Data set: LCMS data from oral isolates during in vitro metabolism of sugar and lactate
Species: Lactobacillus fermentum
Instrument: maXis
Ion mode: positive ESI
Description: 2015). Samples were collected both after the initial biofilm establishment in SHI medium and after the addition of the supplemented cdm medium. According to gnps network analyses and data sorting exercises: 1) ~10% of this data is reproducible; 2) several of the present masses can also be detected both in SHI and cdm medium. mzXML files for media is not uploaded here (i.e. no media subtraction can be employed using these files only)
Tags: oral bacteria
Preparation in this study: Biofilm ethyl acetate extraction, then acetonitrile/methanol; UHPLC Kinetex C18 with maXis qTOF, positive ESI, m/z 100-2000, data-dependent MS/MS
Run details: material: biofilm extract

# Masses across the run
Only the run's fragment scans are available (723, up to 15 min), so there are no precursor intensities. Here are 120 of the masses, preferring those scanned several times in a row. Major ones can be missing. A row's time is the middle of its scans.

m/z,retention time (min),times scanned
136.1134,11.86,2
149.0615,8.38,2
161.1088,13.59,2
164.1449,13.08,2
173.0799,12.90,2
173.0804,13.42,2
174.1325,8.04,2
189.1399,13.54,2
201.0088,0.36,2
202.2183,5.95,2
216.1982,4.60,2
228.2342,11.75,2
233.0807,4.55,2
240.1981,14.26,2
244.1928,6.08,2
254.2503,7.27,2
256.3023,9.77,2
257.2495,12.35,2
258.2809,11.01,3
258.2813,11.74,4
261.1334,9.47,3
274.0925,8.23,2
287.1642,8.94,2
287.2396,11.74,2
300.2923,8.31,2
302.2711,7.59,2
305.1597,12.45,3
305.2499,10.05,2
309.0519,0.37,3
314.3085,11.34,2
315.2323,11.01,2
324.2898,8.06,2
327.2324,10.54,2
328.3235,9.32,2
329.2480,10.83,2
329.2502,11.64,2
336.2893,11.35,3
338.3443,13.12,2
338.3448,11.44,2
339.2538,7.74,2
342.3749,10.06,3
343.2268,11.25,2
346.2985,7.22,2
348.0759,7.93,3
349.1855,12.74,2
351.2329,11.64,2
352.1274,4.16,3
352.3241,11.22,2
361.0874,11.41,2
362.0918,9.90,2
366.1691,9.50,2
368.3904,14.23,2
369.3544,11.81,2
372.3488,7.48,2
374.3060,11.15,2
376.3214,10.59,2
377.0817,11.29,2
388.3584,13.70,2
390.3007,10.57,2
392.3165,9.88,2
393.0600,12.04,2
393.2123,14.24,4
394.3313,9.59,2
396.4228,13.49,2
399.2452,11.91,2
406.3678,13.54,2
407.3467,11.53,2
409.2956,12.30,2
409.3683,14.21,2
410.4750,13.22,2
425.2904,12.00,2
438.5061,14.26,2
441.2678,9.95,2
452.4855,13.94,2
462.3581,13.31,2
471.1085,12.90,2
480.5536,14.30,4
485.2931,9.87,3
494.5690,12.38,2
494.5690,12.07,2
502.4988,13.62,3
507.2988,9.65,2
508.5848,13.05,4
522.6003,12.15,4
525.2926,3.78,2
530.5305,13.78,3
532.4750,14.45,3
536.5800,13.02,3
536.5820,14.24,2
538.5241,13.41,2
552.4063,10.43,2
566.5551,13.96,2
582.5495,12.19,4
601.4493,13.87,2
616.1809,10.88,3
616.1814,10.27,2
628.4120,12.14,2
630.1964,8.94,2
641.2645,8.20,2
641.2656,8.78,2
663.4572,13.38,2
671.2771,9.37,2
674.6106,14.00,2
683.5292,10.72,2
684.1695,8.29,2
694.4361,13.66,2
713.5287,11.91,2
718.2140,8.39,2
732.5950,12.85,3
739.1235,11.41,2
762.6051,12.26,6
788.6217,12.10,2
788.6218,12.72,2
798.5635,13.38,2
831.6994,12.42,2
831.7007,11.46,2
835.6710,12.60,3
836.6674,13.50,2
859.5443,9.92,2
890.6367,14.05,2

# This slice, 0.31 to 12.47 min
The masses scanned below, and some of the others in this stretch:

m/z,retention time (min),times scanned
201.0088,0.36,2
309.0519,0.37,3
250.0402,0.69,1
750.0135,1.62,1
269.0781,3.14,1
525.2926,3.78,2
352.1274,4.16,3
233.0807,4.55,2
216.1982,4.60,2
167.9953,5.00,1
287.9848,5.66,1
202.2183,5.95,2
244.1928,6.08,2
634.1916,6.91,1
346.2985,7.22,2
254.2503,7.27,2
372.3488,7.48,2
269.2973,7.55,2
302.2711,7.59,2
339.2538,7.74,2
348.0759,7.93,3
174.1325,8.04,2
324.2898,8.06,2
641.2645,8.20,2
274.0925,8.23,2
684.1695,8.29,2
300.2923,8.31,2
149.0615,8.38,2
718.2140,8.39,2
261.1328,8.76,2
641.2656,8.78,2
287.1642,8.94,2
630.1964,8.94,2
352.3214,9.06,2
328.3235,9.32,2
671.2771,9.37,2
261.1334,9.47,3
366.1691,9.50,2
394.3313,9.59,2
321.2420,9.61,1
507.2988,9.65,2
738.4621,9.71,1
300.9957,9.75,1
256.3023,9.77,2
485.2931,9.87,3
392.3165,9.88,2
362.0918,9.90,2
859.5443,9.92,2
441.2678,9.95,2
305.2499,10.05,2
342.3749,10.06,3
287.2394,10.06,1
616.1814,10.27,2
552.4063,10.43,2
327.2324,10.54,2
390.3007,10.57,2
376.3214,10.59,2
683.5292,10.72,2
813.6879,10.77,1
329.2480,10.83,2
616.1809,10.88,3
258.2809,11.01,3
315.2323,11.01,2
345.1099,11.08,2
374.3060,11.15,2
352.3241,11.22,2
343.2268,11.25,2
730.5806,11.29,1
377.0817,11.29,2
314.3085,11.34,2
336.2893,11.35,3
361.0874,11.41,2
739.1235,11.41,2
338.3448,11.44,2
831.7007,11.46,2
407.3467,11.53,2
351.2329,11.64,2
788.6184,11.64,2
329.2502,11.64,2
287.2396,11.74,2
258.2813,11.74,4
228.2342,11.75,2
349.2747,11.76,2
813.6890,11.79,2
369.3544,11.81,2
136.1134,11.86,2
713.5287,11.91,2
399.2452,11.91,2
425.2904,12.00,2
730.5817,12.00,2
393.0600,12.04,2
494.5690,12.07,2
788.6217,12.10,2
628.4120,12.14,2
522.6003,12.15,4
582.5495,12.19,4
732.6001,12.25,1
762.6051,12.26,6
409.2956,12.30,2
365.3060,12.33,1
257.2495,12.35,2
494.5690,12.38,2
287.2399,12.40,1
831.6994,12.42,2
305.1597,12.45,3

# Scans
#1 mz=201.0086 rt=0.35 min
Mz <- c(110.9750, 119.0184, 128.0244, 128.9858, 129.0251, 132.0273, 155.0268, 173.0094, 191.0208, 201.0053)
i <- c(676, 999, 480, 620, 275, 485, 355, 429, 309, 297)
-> Formula candidates: C4H11O5P2+, score 0.17. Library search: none.

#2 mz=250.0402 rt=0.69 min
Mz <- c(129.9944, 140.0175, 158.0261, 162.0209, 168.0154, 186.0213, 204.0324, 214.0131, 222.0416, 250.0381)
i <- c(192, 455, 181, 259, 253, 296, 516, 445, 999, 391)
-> Tentative composition C8H12NO6S+. Confidence 0.60.
Peak assignments: 129.9944 = C4H4NO2S+ | 158.0261 = C6H8NO2S+ loss of C2H4O4 | 162.0209 = C5H8NO3S+ loss of C3H4O3 | 186.0213 = C7H8NO3S+ loss of CH2O2 + H2O | 204.0324 = C7H10NO4S+ loss of CH2O2 | 222.0416 = C7H12NO5S+ loss of CO | 250.0381 = precursor

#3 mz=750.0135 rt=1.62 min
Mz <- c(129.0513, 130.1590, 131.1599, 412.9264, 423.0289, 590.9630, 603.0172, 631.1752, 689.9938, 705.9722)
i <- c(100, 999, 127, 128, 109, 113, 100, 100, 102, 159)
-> Precursor loses C2H4O2 to 689.9938. Low-mass fragments fit 130.1590 C8H20N+. No confident formula. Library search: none.

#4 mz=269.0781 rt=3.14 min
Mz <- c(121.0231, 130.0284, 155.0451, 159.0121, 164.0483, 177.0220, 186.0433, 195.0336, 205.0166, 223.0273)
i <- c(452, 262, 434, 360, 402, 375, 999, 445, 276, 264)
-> Reads as calcium adduct ion (CaC11H19NO2S+). Confidence 0.57.

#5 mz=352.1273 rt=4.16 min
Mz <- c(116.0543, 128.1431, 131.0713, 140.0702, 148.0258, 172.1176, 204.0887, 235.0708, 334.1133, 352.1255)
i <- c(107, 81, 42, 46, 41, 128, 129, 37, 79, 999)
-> Precursor loses H2O to 334.1133. Low-mass fragments fit 128.1431 C8H18N+. No confident formula. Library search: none.

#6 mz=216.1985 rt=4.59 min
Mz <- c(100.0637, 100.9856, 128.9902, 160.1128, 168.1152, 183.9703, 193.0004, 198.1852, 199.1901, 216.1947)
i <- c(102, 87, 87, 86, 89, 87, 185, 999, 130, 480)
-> Likely formula C12H25NO2 ([M+H]+, ion C12H26NO2+). This scan alone may not settle the call. Confidence 0.88.
Peak assignments: 198.1852 = C12H24NO+ loss of H2O | 216.1947 = precursor

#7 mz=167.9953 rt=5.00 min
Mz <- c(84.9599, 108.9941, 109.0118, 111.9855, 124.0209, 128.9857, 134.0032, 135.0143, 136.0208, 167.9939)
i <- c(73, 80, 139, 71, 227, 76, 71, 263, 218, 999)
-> Tentatively 2-Mercaptobenzothiazole, Sc1nc2ccccc2s1 (C7H5NS2, [M+H]+). This scan alone may not settle the call. Confidence 0.58.
Peak assignments: 109.0118 = C6H5S+ loss of CHNS | 124.0209 = C6H6NS+ loss of CS | 136.0208 = C7H6NS+ loss of S | 167.9939 = precursor
Candidates for C7H5NS2 [M+H]+, with the chance of each: 2-Mercaptobenzothiazole, Sc1nc2ccccc2s1 58% | none of these 42%

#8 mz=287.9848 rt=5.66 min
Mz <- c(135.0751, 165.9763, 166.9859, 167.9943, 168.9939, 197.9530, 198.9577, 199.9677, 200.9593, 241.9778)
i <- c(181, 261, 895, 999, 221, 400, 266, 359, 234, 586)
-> Tentative composition C10H10NO3S3+. This scan alone may not settle the call. Confidence 0.77.
Peak assignments: 165.9763 = C7H4NS2+ | 167.9943 = C7H6NS2+ | 168.9939 = C7H5O3S+ | 241.9778 = C9H8NOS3+ loss of CH2O2

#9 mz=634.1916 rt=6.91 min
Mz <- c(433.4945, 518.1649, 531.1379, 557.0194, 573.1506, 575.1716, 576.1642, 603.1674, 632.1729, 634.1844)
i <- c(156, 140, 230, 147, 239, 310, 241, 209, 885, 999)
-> No confident formula. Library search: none.

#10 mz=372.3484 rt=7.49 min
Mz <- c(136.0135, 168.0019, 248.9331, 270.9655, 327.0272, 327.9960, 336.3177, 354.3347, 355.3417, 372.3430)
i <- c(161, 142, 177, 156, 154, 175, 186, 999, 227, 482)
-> Tentative composition C22H46NO3+. Some main peaks are unassigned, so the spectrum may be mixed.

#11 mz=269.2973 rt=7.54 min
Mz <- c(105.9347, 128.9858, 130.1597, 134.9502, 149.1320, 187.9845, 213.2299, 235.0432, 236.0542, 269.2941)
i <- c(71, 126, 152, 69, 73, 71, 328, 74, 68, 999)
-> Low-mass fragments fit 130.1597 C8H20N+. No confident formula. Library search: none.

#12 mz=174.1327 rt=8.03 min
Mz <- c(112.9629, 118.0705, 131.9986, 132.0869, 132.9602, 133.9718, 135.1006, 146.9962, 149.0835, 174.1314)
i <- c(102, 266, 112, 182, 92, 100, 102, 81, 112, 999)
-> Precursor loses C4H8 to 118.0705. No confident formula. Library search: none.

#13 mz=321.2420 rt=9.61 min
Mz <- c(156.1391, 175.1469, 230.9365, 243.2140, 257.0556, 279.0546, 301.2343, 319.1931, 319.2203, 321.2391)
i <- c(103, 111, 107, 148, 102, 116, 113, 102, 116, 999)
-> Tentative composition C20H33O3+. This scan alone may not settle the call.

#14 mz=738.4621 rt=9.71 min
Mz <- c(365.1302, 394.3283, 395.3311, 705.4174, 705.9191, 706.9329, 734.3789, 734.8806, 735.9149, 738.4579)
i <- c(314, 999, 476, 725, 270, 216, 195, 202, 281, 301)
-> Formula candidates: C36H69NO12P+, score 0.12. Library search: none.

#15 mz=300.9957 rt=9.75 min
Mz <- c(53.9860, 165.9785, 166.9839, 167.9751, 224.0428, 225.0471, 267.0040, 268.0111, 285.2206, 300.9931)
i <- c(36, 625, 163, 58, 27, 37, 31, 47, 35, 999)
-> Tentative composition C14H9N2S3+. Confidence 0.57.
Peak assignments: 165.9785 = C7H4NS2+ | 225.0471 = C13H9N2S+ loss of CS2 | 300.9931 = precursor

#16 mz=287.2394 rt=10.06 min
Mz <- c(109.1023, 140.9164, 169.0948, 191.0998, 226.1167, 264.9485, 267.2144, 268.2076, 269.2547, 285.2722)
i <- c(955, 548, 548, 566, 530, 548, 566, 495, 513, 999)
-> Tentative composition C20H31O+. This scan alone may not settle the call.

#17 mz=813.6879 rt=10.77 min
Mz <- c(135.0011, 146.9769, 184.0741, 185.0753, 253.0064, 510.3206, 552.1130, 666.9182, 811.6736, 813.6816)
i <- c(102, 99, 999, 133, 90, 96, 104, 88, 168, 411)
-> Likely formula C47H93N2O6P ([M+H]+, ion C47H94N2O6P+). Confidence 0.74.

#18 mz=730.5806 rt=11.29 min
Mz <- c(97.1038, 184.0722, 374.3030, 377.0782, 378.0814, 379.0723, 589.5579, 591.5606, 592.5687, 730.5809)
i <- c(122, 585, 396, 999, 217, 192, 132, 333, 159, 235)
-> Tentative composition C41H81NO7P+. This scan alone may not settle the call.

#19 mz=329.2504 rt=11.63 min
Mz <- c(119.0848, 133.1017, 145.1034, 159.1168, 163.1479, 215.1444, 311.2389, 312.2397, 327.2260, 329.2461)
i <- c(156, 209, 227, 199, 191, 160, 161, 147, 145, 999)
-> Tentative composition C22H33O2+. Confidence 0.69.
Peak assignments: 119.0848 = C9H11+ | 133.1017 = C10H13+ | 159.1168 = C12H15+ | 163.1479 = C12H19+ | 215.1444 = C15H19O+ | 311.2389 = C22H31O+ loss of H2O | 329.2461 = precursor

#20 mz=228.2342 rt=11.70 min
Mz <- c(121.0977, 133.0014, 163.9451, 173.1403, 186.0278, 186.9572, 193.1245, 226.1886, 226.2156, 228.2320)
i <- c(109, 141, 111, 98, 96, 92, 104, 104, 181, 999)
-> Tentative composition C14H30NO+. This scan alone may not settle the call.

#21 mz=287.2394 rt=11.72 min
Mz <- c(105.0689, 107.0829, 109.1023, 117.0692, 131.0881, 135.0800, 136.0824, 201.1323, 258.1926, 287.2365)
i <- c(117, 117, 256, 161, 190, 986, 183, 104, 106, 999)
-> Tentative composition C20H31O+. Confidence 0.80.
Peak assignments: 105.0689 = C8H9+ | 109.1023 = C8H13+ | 117.0692 = C9H9+ | 135.0800 = C9H11O+ | 287.2365 = precursor
Candidates for C20H30O [M+H]+, with the chance of each: Dolabellatrienone, CC1=CCC2(C)CC(=O)C(=C(C)C)C2CCC(C)=CCC1 13% | none of these 87%

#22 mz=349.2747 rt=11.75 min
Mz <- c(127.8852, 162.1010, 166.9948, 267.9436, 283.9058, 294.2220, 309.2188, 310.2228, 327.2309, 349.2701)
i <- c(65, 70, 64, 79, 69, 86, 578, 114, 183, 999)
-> Tentative composition C22H37O3+. Another ion of the same compound would help confirm this.

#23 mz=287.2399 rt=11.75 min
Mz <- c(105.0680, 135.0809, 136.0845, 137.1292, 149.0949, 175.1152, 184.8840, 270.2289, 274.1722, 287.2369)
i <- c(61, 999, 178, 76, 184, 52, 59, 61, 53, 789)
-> Likely formula C20H30O ([M+H]+, ion C20H31O+). This scan alone may not settle the call. Confidence 0.70.
Peak assignments: 105.0680 = C8H9+ | 135.0809 = C9H11O+ | 149.0949 = C10H13O+ | 287.2369 = precursor

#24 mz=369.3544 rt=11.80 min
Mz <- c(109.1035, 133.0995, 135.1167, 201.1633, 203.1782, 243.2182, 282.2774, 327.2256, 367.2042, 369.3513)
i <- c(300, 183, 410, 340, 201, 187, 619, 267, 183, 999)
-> Ion formula C27H45+; adduct and structure open. This scan alone may not settle the call.

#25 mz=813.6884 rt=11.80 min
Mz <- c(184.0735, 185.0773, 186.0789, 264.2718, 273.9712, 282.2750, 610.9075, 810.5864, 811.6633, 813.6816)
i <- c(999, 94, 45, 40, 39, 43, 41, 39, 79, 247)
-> Likely formula C47H93N2O6P ([M+H]+, ion C47H94N2O6P+). Confidence 0.90. Class: Sphingolipids.

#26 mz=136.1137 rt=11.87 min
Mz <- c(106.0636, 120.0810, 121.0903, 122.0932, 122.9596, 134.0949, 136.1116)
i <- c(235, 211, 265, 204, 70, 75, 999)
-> Ion formula C9H14N+; adduct and structure open. This scan alone may not settle the call.

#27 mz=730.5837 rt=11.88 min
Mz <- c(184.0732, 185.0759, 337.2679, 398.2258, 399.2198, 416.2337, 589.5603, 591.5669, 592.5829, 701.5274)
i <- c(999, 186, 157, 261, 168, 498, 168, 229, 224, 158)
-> Tentative composition C41H81NO7P+. This scan alone may not settle the call. Confidence 0.70.
Peak assignments: 589.5603 = C39H73O3+

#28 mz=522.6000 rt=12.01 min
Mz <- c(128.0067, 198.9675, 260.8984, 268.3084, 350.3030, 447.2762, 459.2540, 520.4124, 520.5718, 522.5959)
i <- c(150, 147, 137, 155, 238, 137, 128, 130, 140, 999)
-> Tentative composition C36H76N+. This scan alone may not settle the call. Some main peaks are unassigned, so the spectrum may be mixed.

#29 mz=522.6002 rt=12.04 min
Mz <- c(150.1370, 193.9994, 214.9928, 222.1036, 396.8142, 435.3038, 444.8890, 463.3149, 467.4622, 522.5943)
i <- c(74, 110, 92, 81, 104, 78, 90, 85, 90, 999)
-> Tentative composition C36H76N+. This scan alone may not settle the call.

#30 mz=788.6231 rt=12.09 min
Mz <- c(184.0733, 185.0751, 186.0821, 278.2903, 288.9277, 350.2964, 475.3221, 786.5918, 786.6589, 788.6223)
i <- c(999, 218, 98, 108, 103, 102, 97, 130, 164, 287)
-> Likely the lipid PC 36:1 (C44H86NO8P, [M+H]+). Confidence 0.74.

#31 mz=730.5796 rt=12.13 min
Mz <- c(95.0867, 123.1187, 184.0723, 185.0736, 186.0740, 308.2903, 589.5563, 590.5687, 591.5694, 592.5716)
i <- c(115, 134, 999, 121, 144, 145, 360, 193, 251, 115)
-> Tentative composition C41H81NO7P+. Confidence 0.90. Class: Glycerophospholipids.
Peak assignments: 95.0867 = C7H11+ | 184.0723 = C5H15NO4P+ | 589.5563 = C39H73O3+ | 590.5687 = C35H77NO3P+ | 591.5694 = C39H75O3+

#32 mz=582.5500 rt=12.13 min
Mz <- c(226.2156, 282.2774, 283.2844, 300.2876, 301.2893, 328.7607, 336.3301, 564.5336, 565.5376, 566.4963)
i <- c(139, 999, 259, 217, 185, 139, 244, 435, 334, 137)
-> Likely the lipid Cer 36:1;O3 (C36H71NO4, [M+H]+). Confidence 0.74.
Peak assignments: 226.2156 = C14H28NO+ | 282.2774 = C18H36NO+ | 300.2876 = C18H38NO2+ | 301.2893 = C22H37+ | 564.5336 = C36H70NO3+ loss of H2O

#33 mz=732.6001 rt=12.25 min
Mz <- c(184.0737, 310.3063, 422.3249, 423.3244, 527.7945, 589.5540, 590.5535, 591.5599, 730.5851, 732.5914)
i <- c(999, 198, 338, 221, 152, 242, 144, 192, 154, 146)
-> A weak lead: PC O-33:1, C41H82NO7P, [M+H]+. This scan alone may not settle the call. Confidence 0.66.
Peak assignments: 310.3063 = C20H40NO+ | 423.3244 = C22H48O5P+ | 589.5540 = C39H73O3+ | 732.5914 = precursor

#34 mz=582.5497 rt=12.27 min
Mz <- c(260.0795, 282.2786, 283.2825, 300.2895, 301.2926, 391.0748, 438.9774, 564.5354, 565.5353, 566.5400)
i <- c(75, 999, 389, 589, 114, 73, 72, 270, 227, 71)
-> Ion formula C36H72NO4+; adduct and structure open. Confidence 1.00.
Peak assignments: 282.2786 = C18H36NO+ | 300.2895 = C18H38NO2+ | 564.5354 = C36H70NO3+ loss of H2O

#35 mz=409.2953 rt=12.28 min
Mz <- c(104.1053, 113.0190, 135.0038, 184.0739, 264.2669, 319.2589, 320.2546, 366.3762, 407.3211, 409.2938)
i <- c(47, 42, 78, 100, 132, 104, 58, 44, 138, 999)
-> Low-mass fragments fit 104.1053 C5H14NO+. Commonly read as 104.1053 (choline), though other structures fit. No confident formula. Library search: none.

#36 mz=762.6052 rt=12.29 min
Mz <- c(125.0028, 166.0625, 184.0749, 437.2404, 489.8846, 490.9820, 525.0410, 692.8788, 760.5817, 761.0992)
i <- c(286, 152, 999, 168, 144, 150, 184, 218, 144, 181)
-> [M+H]+ of PC 34:0, C42H84NO8P (rule-based lipid annotation).
Peak assignments: 166.0625 = C5H13NO3P+

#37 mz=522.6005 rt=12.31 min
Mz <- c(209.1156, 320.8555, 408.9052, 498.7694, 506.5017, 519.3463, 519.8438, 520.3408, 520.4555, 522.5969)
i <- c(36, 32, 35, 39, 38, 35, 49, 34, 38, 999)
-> Tentative composition C36H76N+.

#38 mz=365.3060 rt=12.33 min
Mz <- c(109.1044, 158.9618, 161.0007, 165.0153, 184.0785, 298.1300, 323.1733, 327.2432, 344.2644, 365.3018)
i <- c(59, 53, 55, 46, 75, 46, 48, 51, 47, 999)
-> Tentative composition C21H42NaO3+. Another ion of the same compound would help confirm this.

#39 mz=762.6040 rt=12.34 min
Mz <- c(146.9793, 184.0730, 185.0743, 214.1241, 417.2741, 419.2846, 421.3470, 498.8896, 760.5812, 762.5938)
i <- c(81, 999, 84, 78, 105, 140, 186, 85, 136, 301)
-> Likely formula C42H84NO8P ([M+H]+, ion C42H85NO8P+). Confidence 0.81. Class: Glycerophospholipids.
Peak assignments: 184.0730 = C5H15NO4P+ | 214.1241 = C14H16NO+ | 762.5938 = precursor

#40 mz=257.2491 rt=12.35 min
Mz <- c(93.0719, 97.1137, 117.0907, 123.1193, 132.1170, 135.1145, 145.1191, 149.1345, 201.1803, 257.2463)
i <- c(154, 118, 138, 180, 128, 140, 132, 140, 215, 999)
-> Likely formula C16H32O2 ([M+H]+, ion C16H33O2+).

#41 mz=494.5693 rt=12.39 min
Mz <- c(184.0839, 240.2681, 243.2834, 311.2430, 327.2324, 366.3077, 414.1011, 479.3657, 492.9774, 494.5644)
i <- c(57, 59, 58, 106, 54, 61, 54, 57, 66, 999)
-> Tentative composition C34H72N+. This scan alone may not settle the call.

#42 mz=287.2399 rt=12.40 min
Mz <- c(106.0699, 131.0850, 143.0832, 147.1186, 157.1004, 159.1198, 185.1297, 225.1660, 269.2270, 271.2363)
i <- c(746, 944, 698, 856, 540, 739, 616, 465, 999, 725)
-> Tentative composition C20H31O+.

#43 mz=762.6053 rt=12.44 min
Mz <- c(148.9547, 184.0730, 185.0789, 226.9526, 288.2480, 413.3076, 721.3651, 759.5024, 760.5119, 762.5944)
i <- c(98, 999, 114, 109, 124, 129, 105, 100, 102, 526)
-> phosphatidylcholine; PC 34:0; C42H84NO8P; [M+H]+. Only the total of carbons and double bonds is known.
Peak assignments: 184.0730 = C5H15NO4P+ | 762.5944 = precursor

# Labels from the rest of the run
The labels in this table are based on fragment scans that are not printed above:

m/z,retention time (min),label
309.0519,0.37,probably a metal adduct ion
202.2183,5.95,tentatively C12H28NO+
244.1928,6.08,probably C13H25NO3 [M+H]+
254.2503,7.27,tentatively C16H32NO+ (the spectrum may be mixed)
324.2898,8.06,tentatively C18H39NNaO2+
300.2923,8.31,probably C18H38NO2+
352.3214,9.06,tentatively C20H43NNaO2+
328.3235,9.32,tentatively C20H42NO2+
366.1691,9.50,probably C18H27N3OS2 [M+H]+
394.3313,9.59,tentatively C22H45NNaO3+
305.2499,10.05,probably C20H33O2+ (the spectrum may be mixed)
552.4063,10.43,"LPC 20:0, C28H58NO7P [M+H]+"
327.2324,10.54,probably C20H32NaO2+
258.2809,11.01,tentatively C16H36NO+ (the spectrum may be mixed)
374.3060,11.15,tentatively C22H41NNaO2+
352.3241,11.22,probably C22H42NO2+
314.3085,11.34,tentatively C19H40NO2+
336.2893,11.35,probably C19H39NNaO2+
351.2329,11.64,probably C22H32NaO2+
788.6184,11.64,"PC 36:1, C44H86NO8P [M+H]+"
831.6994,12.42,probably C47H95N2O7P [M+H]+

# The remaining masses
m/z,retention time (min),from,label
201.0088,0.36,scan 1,not assigned
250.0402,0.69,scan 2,tentatively C8H12NO6S+
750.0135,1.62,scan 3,not assigned
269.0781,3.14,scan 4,probably a calcium adduct ion
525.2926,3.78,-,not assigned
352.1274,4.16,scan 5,not assigned
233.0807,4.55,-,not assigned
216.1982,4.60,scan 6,probably C12H25NO2 [M+H]+
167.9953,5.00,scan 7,"tentatively 2-Mercaptobenzothiazole, C7H5NS2 [M+H]+, usually a lab contaminant"
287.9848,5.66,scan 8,tentatively C10H10NO3S3+
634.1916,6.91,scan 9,not assigned
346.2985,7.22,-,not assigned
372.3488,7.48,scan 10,tentatively C22H46NO3+ (the spectrum may be mixed)
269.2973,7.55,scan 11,not assigned
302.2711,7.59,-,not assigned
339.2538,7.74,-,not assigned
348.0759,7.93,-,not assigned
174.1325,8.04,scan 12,not assigned
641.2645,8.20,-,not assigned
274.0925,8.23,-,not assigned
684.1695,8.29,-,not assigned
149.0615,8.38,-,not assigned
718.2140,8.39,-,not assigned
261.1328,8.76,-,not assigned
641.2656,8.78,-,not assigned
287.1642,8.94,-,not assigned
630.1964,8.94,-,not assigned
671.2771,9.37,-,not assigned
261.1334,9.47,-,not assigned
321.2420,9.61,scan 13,tentatively C20H33O3+
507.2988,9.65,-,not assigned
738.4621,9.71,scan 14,not assigned
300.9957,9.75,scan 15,tentatively C14H9N2S3+
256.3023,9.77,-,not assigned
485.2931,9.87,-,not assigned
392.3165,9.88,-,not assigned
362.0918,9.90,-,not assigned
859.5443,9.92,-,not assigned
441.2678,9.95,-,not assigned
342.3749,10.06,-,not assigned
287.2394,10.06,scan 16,tentatively C20H31O+
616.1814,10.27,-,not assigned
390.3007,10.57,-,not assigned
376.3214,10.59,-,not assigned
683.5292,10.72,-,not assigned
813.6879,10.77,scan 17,probably C47H93N2O6P [M+H]+
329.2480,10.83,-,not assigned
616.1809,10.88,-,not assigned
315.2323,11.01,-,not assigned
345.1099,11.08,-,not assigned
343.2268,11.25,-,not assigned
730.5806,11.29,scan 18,tentatively C41H81NO7P+
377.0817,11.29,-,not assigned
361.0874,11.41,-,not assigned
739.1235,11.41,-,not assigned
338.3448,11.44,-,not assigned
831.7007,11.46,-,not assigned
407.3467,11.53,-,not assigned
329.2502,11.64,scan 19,tentatively C22H33O2+
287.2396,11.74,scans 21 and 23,probably C20H30O [M+H]+
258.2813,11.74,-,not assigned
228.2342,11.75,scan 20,tentatively C14H30NO+
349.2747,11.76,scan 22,tentatively C22H37O3+
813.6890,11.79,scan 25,probably C47H93N2O6P [M+H]+
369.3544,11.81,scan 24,probably C27H45+
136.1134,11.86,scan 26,probably C9H14N+
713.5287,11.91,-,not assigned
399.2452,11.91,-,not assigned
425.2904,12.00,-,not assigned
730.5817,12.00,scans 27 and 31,tentatively C41H81NO7P+
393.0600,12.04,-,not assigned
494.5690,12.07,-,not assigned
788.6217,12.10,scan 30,"likely PC 36:1, C44H86NO8P [M+H]+"
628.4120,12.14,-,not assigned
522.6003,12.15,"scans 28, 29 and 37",tentatively C36H76N+ (the spectrum may be mixed)
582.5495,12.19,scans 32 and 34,"likely Cer 36:1;O3, C36H71NO4 [M+H]+"
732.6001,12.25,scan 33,"tentatively PC O-33:1, C41H82NO7P [M+H]+"
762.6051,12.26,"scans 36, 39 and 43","PC 34:0, C42H84NO8P [M+H]+"
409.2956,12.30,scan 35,not assigned
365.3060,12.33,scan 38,tentatively C21H42NaO3+
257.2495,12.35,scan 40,probably C16H32O2 [M+H]+
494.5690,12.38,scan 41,tentatively C34H72N+
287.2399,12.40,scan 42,tentatively C20H31O+
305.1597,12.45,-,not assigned